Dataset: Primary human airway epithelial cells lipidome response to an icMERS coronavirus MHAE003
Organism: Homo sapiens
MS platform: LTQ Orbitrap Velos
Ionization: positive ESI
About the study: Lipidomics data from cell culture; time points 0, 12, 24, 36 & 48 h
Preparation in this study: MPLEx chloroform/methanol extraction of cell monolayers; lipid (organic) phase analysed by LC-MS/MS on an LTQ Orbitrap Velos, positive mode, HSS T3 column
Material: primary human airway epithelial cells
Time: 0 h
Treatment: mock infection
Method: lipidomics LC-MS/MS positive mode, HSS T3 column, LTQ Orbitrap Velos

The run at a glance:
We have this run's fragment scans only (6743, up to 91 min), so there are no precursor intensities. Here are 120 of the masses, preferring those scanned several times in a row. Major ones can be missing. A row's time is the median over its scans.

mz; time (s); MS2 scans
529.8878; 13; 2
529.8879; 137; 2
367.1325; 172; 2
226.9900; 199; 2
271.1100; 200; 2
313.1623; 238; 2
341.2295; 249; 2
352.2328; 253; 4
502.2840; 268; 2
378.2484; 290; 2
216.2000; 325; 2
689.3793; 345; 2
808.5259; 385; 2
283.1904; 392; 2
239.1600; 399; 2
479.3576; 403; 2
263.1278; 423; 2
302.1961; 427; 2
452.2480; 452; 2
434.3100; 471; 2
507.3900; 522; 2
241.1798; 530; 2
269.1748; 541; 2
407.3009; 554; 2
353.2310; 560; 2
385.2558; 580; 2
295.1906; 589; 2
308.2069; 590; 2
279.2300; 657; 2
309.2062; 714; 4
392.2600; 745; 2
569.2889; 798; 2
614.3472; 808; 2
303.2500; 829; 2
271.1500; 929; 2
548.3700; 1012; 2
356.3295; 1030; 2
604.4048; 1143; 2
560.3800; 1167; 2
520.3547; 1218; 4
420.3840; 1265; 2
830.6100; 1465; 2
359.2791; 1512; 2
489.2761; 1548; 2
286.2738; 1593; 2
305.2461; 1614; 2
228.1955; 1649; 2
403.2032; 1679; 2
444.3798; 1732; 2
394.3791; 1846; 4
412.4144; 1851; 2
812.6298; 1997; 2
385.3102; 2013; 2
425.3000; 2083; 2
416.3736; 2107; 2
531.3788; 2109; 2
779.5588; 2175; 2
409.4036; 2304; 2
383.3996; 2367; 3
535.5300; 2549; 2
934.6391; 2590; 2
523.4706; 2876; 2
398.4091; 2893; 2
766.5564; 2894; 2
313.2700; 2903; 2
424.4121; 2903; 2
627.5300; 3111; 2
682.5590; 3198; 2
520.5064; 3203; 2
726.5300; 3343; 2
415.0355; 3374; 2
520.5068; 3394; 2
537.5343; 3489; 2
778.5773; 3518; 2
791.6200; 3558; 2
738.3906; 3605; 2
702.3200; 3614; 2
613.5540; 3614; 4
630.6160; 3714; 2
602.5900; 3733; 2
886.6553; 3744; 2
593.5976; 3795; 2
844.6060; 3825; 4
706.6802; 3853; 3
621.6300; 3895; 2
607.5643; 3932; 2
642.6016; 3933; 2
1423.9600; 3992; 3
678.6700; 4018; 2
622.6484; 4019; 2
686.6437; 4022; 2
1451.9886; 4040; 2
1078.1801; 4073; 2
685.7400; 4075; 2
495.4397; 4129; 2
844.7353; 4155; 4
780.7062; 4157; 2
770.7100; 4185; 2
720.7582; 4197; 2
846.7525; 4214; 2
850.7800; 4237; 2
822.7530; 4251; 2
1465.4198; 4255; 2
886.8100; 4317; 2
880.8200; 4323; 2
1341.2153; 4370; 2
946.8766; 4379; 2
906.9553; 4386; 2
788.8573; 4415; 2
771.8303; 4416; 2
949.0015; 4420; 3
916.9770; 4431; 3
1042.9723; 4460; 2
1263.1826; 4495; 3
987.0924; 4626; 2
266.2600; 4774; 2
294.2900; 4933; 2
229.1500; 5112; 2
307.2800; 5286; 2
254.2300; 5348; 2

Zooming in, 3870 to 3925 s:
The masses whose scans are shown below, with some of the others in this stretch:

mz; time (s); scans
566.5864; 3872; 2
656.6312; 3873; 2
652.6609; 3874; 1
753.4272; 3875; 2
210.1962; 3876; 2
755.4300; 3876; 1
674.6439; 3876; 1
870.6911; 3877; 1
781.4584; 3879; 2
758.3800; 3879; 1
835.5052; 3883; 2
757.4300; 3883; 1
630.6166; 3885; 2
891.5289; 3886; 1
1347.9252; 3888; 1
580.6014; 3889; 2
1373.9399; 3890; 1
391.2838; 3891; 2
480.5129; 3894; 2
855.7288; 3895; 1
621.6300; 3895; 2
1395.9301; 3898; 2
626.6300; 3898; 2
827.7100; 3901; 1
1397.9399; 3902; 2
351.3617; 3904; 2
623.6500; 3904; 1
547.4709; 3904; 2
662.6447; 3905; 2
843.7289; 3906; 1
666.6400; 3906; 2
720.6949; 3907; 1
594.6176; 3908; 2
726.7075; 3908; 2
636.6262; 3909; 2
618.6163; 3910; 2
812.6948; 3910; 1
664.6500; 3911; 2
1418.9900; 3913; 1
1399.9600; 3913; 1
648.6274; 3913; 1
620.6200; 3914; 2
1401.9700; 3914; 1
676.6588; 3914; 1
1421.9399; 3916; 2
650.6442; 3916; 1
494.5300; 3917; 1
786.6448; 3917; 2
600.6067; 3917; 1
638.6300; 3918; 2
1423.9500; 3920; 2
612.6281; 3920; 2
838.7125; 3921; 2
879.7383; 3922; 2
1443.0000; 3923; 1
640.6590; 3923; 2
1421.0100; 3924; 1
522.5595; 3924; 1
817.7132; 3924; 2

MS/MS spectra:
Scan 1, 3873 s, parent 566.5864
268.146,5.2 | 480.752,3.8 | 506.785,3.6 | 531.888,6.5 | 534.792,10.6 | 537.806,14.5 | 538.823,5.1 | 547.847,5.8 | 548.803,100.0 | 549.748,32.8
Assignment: Reads as inorganic or metal-containing ion.

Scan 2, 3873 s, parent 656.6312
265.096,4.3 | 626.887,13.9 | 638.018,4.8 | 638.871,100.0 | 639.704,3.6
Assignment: Reads as inorganic or metal-containing ion.

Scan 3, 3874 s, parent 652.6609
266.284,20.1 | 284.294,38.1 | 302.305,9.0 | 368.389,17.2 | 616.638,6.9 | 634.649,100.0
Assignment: C42H86NO3+; most likely C42H85NO3 as [M+H]+. No structure assigned. Likely class: Sphingolipids.
Peak assignments: 634.649 C42H84NO2+ loss of H2O | 616.638 C42H82NO+ loss of 2 H2O | 368.389 C24H50NO+ | 302.305 C18H40NO2+ | 284.294 C18H38NO+ | 266.284 C18H36N+

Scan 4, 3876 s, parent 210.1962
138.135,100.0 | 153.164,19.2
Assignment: Composition C12H24N3+; not identified further. This scan alone may not settle the call. Much of the strong signal is not assigned to this ion.

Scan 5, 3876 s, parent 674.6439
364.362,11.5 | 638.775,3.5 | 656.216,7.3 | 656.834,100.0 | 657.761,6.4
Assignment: Appears at about the same time as scan 3, and the two masses fit one molecule, C42H85NO3, as [M+H]+ there and [M+Na]+ here. From this scan alone: Best ion formula, uncertain: C44H84NO3+. This scan alone may not settle the call. Much of the strong signal is not assigned to this ion.

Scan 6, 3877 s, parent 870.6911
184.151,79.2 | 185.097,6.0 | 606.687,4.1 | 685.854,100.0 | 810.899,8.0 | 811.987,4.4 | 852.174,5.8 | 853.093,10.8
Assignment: Best ion formula, uncertain: C50H97NO8P+. Much of the strong signal is not assigned to this ion.

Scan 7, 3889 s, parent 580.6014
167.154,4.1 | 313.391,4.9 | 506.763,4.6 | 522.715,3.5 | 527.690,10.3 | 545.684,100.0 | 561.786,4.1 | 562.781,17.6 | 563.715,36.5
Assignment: Composition C38H78NO2+; not identified further. This scan alone may not settle the call. Much of the strong signal is not assigned to this ion.

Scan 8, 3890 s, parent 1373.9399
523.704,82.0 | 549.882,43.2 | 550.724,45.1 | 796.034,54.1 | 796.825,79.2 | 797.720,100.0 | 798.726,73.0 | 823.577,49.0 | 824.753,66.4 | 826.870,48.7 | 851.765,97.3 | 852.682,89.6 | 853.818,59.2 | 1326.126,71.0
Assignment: Best ion formula, uncertain: C75H139O17P2+. This ion alone may not settle the call. Much of the strong signal is not assigned to this ion.

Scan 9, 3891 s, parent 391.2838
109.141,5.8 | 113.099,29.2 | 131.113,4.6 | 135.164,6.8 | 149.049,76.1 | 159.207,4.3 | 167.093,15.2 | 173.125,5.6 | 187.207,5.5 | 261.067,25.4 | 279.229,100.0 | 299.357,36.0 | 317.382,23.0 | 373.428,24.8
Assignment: Best ion formula, uncertain: C24H39O4+. This scan alone may not settle the call. Much of the strong signal is not assigned to this ion.

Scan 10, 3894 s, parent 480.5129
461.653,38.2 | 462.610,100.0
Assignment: Best ion formula, uncertain: C32H66NO+. This scan alone may not settle the call.

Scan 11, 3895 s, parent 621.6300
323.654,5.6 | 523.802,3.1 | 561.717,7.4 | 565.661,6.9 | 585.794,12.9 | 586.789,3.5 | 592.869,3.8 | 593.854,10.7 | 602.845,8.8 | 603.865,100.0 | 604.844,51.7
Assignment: Reads as inorganic or metal-containing ion.

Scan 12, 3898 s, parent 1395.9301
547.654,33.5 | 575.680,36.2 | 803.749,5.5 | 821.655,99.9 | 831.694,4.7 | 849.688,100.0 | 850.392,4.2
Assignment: Best ion formula, uncertain: C75H138NaO17P2+. This scan alone may not settle the call. Much of the strong signal is not assigned to this ion.

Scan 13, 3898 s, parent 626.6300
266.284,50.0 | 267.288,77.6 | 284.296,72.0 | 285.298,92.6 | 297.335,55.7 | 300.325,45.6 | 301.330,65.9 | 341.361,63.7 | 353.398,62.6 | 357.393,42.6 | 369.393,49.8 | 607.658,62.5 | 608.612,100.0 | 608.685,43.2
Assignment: Formula: undetermined. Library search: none.

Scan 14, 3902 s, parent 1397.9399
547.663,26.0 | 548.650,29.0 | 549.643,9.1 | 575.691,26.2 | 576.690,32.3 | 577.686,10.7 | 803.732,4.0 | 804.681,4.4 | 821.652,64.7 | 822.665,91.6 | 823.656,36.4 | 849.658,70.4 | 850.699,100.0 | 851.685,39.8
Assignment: Best ion formula, uncertain: C75H138NaO17P2+. The selected precursor is its M+2 isotope peak.

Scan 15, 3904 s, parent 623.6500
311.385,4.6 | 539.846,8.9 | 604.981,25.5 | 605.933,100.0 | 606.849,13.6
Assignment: Reads as inorganic or metal-containing ion.

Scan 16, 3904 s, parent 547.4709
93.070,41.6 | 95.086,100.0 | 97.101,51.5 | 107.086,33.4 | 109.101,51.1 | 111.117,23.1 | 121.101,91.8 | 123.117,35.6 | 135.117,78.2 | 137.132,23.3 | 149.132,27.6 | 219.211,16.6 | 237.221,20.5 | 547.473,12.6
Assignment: C35H63O4+; most likely C35H64O5 as [M+H-H2O]+. No structure assigned. Likely class: Glycerolipids.
Peak assignments: 547.473 C35H63O4+ (precursor) | 237.221 C16H29O+ | 219.211 C16H27+ | 149.132 C11H17+ | 137.132 C10H17+ | 135.117 C10H15+ | 123.117 C9H15+ | 121.101 C9H13+ | 111.117 C8H15+ | 109.101 C8H13+ | 107.086 C8H11+ | 97.101 C7H13+ | 95.086 C7H11+ | 93.070 C7H9+

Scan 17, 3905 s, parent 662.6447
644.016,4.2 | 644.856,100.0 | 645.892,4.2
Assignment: Reads as inorganic or metal-containing ion.

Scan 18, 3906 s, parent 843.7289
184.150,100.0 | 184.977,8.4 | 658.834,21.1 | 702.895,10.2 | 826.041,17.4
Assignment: Best ion formula, uncertain: C49H100N2O6P+. This scan alone may not settle the call. Much of the strong signal is not assigned to this ion.

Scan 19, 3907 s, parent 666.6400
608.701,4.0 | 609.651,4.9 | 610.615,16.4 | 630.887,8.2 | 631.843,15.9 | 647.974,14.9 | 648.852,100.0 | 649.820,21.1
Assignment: Best ion formula, uncertain: C42H84NO4+. This scan alone may not settle the call.

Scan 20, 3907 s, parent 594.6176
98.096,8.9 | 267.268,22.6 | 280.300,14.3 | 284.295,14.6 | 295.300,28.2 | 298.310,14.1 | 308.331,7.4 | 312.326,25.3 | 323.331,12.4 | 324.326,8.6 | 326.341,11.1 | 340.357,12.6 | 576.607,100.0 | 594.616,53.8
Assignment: C39H80NO2+; most likely C39H79NO2 as [M+H]+. No structure assigned.
Peak assignments: 594.616 C39H80NO2+ (precursor) | 576.607 C39H78NO+ loss of H2O | 340.357 C22H46NO+ | 326.341 C21H44NO+ | 324.326 C21H42NO+ | 323.331 C22H43O+ | 312.326 C20H42NO+ | 308.331 C21H42N+ | 298.310 C19H40NO+ | 295.300 C20H39O+ | 284.295 C18H38NO+ | 280.300 C19H38N+ | 267.268 C18H35O+ | 98.096 C6H12N+

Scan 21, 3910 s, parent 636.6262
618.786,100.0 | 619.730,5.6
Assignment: Best ion formula, uncertain: C41H82NO3+. This scan alone may not settle the call. Much of the strong signal is not assigned to this ion.

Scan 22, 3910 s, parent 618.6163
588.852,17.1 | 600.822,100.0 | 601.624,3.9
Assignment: Composition C41H80NO2+; not identified further. This scan alone may not settle the call. Much of the strong signal is not assigned to this ion.

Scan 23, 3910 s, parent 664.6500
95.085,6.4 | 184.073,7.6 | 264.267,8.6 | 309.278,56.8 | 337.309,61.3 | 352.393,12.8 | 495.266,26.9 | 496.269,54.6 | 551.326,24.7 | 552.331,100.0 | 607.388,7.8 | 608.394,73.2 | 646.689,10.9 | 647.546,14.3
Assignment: Best ion formula, uncertain: C43H84NO3+. The selected precursor is its M+2 isotope peak.

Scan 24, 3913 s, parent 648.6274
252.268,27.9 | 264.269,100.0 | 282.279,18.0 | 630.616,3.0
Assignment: Lipid: Cer 18:1;O2/24:1 (C42H81NO3, [M+H]+).
Peak assignments: 282.279 C18H36NO+ | 264.269 C18H34N+ | 252.268 C17H34N+

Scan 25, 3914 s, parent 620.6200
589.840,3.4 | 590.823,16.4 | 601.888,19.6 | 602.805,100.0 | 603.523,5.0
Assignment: Reads as inorganic or metal-containing ion.

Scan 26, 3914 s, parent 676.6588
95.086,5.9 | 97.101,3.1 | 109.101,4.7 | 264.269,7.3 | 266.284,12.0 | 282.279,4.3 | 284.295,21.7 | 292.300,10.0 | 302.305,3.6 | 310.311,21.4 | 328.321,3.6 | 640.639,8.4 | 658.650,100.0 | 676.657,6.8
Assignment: C44H86NO3+; most likely C44H85NO3 as [M+H]+. No structure assigned. Likely class: Sphingolipids.
Peak assignments: 676.657 C44H86NO3+ (precursor) | 658.650 C44H84NO2+ loss of H2O | 640.639 C44H82NO+ loss of 2 H2O | 310.311 C20H40NO+ | 292.300 C20H38N+ | 284.295 C18H38NO+ | 282.279 C18H36NO+ | 266.284 C18H36N+ | 264.269 C18H34N+ | 109.101 C8H13+ | 95.086 C7H11+

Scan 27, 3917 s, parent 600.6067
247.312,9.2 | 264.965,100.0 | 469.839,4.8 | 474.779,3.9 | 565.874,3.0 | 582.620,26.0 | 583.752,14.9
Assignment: Reads as inorganic or metal-containing ion.

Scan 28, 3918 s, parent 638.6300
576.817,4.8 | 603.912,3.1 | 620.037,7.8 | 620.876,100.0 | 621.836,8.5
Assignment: Reads as inorganic or metal-containing ion.

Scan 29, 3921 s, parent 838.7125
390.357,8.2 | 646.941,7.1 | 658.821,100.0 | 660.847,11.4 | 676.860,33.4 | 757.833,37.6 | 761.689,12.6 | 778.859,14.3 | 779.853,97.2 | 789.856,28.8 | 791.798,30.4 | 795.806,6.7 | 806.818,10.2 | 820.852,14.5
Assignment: Composition C50H96NO8+; not identified further. This scan alone may not settle the call. Much of the strong signal is not assigned to this ion.

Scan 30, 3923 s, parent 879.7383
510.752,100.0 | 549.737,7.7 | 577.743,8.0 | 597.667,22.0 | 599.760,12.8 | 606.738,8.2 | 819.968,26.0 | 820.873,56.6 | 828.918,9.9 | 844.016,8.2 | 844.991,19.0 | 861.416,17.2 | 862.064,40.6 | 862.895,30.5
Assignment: Best ion formula, uncertain: C52H99N2O8+. This ion alone may not settle the call.

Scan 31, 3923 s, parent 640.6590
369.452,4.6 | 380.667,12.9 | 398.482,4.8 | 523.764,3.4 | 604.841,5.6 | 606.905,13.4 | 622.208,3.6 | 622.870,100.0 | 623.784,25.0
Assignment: Reads as inorganic or metal-containing ion.

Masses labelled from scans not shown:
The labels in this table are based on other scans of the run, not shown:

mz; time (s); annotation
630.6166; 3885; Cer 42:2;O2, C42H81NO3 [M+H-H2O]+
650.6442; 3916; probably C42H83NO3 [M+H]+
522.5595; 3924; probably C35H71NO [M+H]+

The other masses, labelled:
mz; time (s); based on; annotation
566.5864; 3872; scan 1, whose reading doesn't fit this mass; unknown
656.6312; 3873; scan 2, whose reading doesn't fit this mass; unknown
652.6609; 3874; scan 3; probably C42H85NO3 [M+H]+
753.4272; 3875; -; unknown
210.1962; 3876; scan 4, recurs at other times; probably C12H24N3+ (the spectrum may be mixed) (perhaps background, or a peak's tail)
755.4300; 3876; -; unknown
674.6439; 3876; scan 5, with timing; tentatively C44H84NO3+ (the spectrum may be mixed), though it may just be [M+Na]+ of the molecule that gives 652.6609 (C42H85NO3)
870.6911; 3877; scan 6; tentatively C50H97NO8P+ (the spectrum may be mixed)
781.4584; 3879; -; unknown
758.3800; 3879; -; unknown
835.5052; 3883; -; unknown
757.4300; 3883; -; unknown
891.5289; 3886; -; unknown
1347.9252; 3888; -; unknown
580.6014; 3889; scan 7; probably C38H78NO2+ (the spectrum may be mixed)
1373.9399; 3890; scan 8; tentatively C75H139O17P2+ (the spectrum may be mixed)
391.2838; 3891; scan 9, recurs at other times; tentatively C24H39O4+ (the spectrum may be mixed) (perhaps background, or a peak's tail)
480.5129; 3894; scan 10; tentatively C32H66NO+
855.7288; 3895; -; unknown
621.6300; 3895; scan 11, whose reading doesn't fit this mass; unknown
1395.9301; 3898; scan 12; tentatively C75H138NaO17P2+ (the spectrum may be mixed)
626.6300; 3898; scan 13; unknown
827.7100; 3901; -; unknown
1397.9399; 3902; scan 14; perhaps an isotope peak of C75H138NaO17P2+
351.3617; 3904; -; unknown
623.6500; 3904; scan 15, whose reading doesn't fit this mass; unknown
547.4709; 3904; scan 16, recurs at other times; probably C35H64O5 [M+H-H2O]+ (perhaps background, or a peak's tail)
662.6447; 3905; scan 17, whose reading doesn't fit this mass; unknown
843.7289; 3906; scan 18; tentatively C49H100N2O6P+ (the spectrum may be mixed)
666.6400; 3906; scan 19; tentatively C42H84NO4+
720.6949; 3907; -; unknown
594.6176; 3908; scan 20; probably C39H79NO2 [M+H]+
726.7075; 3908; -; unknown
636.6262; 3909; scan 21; tentatively C41H82NO3+ (the spectrum may be mixed)
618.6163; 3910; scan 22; probably C41H80NO2+ (the spectrum may be mixed)
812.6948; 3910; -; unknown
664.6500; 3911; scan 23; perhaps an isotope peak of C43H84NO3+
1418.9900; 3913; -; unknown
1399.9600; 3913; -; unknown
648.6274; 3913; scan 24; Cer 18:1;O2/24:1, C42H81NO3 [M+H]+
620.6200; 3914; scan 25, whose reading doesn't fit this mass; unknown
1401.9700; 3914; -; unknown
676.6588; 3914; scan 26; probably C44H85NO3 [M+H]+
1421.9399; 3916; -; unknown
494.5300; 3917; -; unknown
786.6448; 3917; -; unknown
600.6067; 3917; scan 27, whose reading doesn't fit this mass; unknown
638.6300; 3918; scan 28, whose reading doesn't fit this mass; unknown
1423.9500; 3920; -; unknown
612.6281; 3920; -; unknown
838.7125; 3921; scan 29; probably C50H96NO8+ (the spectrum may be mixed)
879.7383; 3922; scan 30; tentatively C52H99N2O8+
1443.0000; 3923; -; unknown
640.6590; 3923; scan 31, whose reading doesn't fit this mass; unknown
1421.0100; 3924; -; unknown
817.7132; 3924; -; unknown